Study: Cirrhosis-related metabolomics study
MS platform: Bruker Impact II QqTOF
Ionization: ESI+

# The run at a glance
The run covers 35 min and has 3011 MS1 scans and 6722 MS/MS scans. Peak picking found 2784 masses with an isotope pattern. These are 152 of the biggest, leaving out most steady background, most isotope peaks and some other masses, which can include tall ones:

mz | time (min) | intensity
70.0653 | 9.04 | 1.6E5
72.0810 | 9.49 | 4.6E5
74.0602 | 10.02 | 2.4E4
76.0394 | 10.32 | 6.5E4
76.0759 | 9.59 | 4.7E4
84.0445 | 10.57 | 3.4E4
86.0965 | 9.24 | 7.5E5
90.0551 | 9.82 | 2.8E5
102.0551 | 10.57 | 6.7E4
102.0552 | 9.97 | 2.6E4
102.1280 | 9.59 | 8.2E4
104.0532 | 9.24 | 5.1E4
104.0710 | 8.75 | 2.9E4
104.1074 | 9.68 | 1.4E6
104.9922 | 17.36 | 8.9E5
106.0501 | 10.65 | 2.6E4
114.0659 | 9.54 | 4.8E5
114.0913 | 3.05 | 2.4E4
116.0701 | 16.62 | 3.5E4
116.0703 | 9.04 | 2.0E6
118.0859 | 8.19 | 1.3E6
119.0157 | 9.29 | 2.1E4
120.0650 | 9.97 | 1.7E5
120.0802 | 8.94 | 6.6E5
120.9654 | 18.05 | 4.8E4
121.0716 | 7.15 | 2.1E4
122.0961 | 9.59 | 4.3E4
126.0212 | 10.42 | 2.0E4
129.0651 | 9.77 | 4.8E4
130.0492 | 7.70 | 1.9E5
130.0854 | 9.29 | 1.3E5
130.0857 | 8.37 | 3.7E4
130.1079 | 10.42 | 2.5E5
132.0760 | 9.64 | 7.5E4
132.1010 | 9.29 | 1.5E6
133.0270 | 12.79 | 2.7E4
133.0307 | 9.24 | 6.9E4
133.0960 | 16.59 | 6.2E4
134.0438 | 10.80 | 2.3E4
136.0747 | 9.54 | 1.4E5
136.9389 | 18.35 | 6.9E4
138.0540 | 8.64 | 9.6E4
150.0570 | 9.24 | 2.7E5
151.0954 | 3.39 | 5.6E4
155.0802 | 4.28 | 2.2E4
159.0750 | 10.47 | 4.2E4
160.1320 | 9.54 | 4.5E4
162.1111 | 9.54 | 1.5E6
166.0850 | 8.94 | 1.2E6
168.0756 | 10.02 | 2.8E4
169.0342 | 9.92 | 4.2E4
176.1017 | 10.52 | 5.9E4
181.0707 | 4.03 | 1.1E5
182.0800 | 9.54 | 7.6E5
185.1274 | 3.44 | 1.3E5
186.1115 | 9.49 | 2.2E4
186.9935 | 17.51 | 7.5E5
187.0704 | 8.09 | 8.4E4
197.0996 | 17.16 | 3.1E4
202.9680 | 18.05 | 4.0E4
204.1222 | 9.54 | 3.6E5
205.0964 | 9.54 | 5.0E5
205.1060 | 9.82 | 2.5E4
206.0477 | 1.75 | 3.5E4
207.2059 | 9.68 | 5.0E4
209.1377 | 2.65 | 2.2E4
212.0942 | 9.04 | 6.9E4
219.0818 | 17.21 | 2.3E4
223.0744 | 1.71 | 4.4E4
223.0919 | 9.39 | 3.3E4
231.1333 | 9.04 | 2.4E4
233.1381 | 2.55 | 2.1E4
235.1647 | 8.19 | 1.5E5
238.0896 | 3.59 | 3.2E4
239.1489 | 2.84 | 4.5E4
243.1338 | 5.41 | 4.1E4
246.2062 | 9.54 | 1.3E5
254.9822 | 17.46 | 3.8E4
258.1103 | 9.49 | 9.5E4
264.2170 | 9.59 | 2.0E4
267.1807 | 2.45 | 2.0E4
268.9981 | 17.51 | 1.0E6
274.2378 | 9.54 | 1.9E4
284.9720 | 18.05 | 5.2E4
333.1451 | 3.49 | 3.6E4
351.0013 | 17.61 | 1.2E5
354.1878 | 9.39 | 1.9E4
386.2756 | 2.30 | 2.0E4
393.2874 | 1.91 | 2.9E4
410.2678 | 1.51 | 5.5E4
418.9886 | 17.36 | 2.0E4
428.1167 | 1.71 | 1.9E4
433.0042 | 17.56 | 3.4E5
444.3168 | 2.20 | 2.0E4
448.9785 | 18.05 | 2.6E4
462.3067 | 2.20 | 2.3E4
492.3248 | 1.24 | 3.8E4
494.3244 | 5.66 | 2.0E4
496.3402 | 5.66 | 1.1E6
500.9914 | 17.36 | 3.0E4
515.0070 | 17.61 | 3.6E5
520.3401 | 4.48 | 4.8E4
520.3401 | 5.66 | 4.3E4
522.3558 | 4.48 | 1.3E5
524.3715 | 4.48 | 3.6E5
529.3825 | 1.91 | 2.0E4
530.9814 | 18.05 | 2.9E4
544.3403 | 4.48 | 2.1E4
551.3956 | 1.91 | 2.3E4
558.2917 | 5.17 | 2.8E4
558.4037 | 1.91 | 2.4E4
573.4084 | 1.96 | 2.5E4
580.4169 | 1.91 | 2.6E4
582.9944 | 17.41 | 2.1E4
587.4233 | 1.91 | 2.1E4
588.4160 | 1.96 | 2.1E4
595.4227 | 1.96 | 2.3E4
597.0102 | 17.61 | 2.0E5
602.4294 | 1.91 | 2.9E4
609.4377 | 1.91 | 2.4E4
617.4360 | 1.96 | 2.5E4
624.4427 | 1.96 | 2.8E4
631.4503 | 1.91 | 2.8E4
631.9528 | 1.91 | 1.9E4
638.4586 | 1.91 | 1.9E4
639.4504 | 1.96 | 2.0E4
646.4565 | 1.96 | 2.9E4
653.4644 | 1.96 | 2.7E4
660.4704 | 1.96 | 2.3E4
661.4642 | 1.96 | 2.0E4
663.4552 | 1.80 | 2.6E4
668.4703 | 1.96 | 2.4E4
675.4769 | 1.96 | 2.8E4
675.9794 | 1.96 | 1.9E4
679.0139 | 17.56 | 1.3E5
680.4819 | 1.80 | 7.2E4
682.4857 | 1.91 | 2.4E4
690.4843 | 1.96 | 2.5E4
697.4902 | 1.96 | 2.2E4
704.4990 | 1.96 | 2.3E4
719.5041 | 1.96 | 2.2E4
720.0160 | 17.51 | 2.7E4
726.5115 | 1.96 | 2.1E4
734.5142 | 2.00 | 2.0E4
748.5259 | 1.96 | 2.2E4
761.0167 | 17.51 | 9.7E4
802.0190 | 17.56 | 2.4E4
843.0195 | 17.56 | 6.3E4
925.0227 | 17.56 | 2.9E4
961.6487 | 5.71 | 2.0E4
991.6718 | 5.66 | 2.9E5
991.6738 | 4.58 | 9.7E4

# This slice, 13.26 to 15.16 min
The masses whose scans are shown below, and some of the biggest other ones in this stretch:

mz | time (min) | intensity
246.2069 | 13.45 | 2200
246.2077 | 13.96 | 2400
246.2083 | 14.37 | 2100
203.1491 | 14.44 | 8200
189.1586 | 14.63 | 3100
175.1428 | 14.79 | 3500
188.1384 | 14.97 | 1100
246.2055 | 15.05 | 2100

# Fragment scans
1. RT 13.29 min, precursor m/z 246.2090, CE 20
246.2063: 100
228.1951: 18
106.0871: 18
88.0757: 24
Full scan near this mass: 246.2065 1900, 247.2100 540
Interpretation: Ion C13H28NO3+, likely [M+H]+ of C13H27NO3; structure open. Estimated probability 0.75.
Assigned peaks: 88.0757 = C4H10NO+; 106.0871 = C4H12NO2+; 228.1951 = C13H26NO2+; 246.2063 = C13H28NO3+ precursor

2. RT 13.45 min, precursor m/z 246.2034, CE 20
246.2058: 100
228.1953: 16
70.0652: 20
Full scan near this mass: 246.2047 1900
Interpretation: Ion C13H28NO3+, likely [M+H]+ of C13H27NO3; structure open. Estimated probability 0.80.
Assigned peaks: 70.0652 = C4H8N+; 228.1953 = C13H26NO2+; 246.2058 = C13H28NO3+ precursor

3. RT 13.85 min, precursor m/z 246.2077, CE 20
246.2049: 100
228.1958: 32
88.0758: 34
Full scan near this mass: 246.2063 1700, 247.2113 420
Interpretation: Ion C13H28NO3+, likely [M+H]+ of C13H27NO3; structure open. A better scan would help confirm this. Estimated probability 0.82.
Assigned peaks: 88.0758 = C4H10NO+; 228.1958 = C13H26NO2+; 246.2049 = C13H28NO3+ precursor

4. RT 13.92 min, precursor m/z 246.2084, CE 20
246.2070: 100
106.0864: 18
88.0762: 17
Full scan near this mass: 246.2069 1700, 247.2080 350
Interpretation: The ion is C13H28NO3+. A better scan would help confirm this. Estimated probability 0.96.
Assigned peaks: 88.0762 = C4H10NO+; 106.0864 = C4H12NO2+; 246.2070 = C13H28NO3+ precursor

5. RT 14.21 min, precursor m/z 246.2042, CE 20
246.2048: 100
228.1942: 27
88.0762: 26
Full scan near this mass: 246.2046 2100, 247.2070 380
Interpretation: The ion is C13H28NO3+. A better scan would help confirm this. Estimated probability 0.93.
Ranked candidates for C13H27NO3 [M+H]+: N,N-bis(2-hydroxyethyl)nonanamide, CCCCCCCCC(=O)N(CCO)CCO 0.10; other 0.90
Assigned peaks: 88.0762 = C4H10NO+; 228.1942 = C13H26NO2+; 246.2048 = C13H28NO3+ precursor

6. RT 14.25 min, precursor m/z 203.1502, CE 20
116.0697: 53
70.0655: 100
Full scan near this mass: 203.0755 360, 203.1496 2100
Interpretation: The ion is C8H19N4O2+. Estimated probability 1.00.
Ranked candidates for C8H18N4O2 [M+H]+: Arginine ethyl ester, CCOC(=O)C(N)CCCNC(=N)N 0.14; Symmetric dimethylarginine, CN=C(NC)NCCCC(N)C(=O)O 0.10; N,N-dimethylarginine, [H]N=C(NCCCC(N)C(=O)O)N(C)C 0.08; other 0.68
Assigned peaks: 70.0655 = C4H8N+; 116.0697 = C5H10NO2+

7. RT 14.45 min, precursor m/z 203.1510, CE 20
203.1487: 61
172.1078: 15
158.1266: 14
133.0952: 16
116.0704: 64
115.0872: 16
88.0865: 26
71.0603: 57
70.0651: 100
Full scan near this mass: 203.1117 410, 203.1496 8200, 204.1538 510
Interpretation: The ion is C8H19N4O2+. Estimated probability 0.92.
Ranked candidates for C8H18N4O2 [M+H]+: Symmetric dimethylarginine, CN=C(NC)NCCCC(N)C(=O)O 0.16; N,N-dimethylarginine, [H]N=C(NCCCC(N)C(=O)O)N(C)C 0.04; other 0.80
Assigned peaks: 70.0651 = C4H8N+; 71.0603 = C3H7N2+; 88.0865 = C3H10N3+; 115.0872 = C5H11N2O+; 116.0704 = C5H10NO2+; 172.1078 = C7H14N3O2+; 203.1487 = C8H19N4O2+ precursor

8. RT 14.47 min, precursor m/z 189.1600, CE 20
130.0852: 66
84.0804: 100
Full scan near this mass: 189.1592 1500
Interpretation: The ion is C9H21N2O2+. Estimated probability 1.00.
Assigned peaks: 84.0804 = C5H10N+; 130.0852 = C6H12NO2+

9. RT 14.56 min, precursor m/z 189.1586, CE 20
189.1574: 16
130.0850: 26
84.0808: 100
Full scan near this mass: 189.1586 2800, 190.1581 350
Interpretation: The ion is C9H21N2O2+. Estimated probability 1.00. Class: Carboxylic acids and derivatives.
Assigned peaks: 84.0808 = C5H10N+; 130.0850 = C6H12NO2+

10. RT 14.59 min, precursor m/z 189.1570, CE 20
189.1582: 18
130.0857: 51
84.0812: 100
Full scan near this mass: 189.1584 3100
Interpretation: The ion is C9H21N2O2+. Estimated probability 1.00.
Assigned peaks: 84.0812 = C5H10N+; 130.0857 = C6H12NO2+; 189.1582 = C9H21N2O2+ precursor

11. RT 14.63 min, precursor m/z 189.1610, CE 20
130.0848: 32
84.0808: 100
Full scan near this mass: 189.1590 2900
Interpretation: The ion is C9H21N2O2+. Estimated probability 1.00.
Assigned peaks: 84.0808 = C5H10N+; 130.0848 = C6H12NO2+

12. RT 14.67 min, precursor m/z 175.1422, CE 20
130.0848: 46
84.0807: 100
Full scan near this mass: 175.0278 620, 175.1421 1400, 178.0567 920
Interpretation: Likely N6,N6-Dimethyllysine, CN(C)CCCCC(N)C(=O)O (C8H18N2O2, [M+H]+). Estimated probability 0.77.
Ranked candidates for C8H18N2O2 [M+H]+: N6,N6-Dimethyllysine, CN(C)CCCCC(N)C(=O)O 0.77; other 0.23
Assigned peaks: 84.0807 = C5H10N+; 130.0848 = C6H12NO2+

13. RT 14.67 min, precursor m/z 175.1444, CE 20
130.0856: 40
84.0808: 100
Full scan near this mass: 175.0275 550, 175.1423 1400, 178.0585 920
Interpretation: Likely N6,N6-Dimethyllysine, CN(C)CCCCC(N)C(=O)O (C8H18N2O2, [M+H]+). A better scan would help confirm this. Estimated probability 0.73.
Ranked candidates for C8H18N2O2 [M+H]+: N6,N6-Dimethyllysine, CN(C)CCCCC(N)C(=O)O 0.73; other 0.27
Assigned peaks: 84.0808 = C5H10N+; 130.0856 = C6H12NO2+

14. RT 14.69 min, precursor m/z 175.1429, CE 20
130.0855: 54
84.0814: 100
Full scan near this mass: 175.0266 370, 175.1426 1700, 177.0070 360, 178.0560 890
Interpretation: Likely N6,N6-Dimethyllysine, CN(C)CCCCC(N)C(=O)O (C8H18N2O2, [M+H]+). Estimated probability 0.77. Class: Carboxylic acids and derivatives.
Ranked candidates for C8H18N2O2 [M+H]+: N6,N6-Dimethyllysine, CN(C)CCCCC(N)C(=O)O 0.77; other 0.23
Assigned peaks: 84.0814 = C5H10N+; 130.0855 = C6H12NO2+

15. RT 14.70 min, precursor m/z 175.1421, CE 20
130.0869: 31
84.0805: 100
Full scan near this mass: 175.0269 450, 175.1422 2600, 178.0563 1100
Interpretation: Likely N6,N6-Dimethyllysine, CN(C)CCCCC(N)C(=O)O (C8H18N2O2, [M+H]+). Estimated probability 0.78.
Ranked candidates for C8H18N2O2 [M+H]+: N6,N6-Dimethyllysine, CN(C)CCCCC(N)C(=O)O 0.78; other 0.22
Assigned peaks: 84.0805 = C5H10N+; 130.0869 = C6H12NO2+

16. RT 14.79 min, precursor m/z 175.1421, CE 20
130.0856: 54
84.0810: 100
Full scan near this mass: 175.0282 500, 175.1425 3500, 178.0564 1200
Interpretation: Likely N6,N6-Dimethyllysine, CN(C)CCCCC(N)C(=O)O (C8H18N2O2, [M+H]+). Estimated probability 0.77.
Ranked candidates for C8H18N2O2 [M+H]+: N6,N6-Dimethyllysine, CN(C)CCCCC(N)C(=O)O 0.77; other 0.23
Assigned peaks: 84.0810 = C5H10N+; 130.0856 = C6H12NO2+

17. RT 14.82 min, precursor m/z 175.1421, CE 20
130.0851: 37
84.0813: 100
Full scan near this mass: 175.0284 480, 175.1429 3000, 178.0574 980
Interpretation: Likely N6,N6-Dimethyllysine, CN(C)CCCCC(N)C(=O)O (C8H18N2O2, [M+H]+). Estimated probability 0.78.
Ranked candidates for C8H18N2O2 [M+H]+: N6,N6-Dimethyllysine, CN(C)CCCCC(N)C(=O)O 0.78; other 0.22
Assigned peaks: 84.0813 = C5H10N+; 130.0851 = C6H12NO2+

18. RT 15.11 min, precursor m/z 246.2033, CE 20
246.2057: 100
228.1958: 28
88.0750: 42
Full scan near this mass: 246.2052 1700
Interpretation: The ion is C13H28NO3+. A better scan would help confirm this. Estimated probability 0.96.
Assigned peaks: 88.0750 = C4H10NO+; 228.1958 = C13H26NO2+; 246.2057 = C13H28NO3+ precursor

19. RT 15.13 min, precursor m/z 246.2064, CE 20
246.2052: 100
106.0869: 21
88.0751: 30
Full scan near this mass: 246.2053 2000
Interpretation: The ion is C13H28NO3+. A better scan would help confirm this. Estimated probability 0.96.
Assigned peaks: 88.0751 = C4H10NO+; 106.0869 = C4H12NO2+; 246.2052 = C13H28NO3+ precursor

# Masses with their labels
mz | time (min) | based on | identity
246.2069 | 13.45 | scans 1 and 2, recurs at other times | probably C13H27NO3 [M+H]+ (perhaps background, or a peak's tail)
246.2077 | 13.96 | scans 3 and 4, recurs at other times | probably C13H27NO3 [M+H]+ (perhaps background, or a peak's tail)
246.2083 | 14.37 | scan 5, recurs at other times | probably C13H28NO3+ (perhaps background, or a peak's tail)
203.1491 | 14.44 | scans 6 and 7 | C8H19N4O2+
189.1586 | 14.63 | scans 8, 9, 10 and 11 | C9H21N2O2+
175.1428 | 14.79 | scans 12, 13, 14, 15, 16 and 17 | likely N6,N6-Dimethyllysine, C8H18N2O2 [M+H]+
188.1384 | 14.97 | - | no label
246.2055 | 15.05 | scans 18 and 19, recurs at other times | probably C13H28NO3+ (perhaps background, or a peak's tail)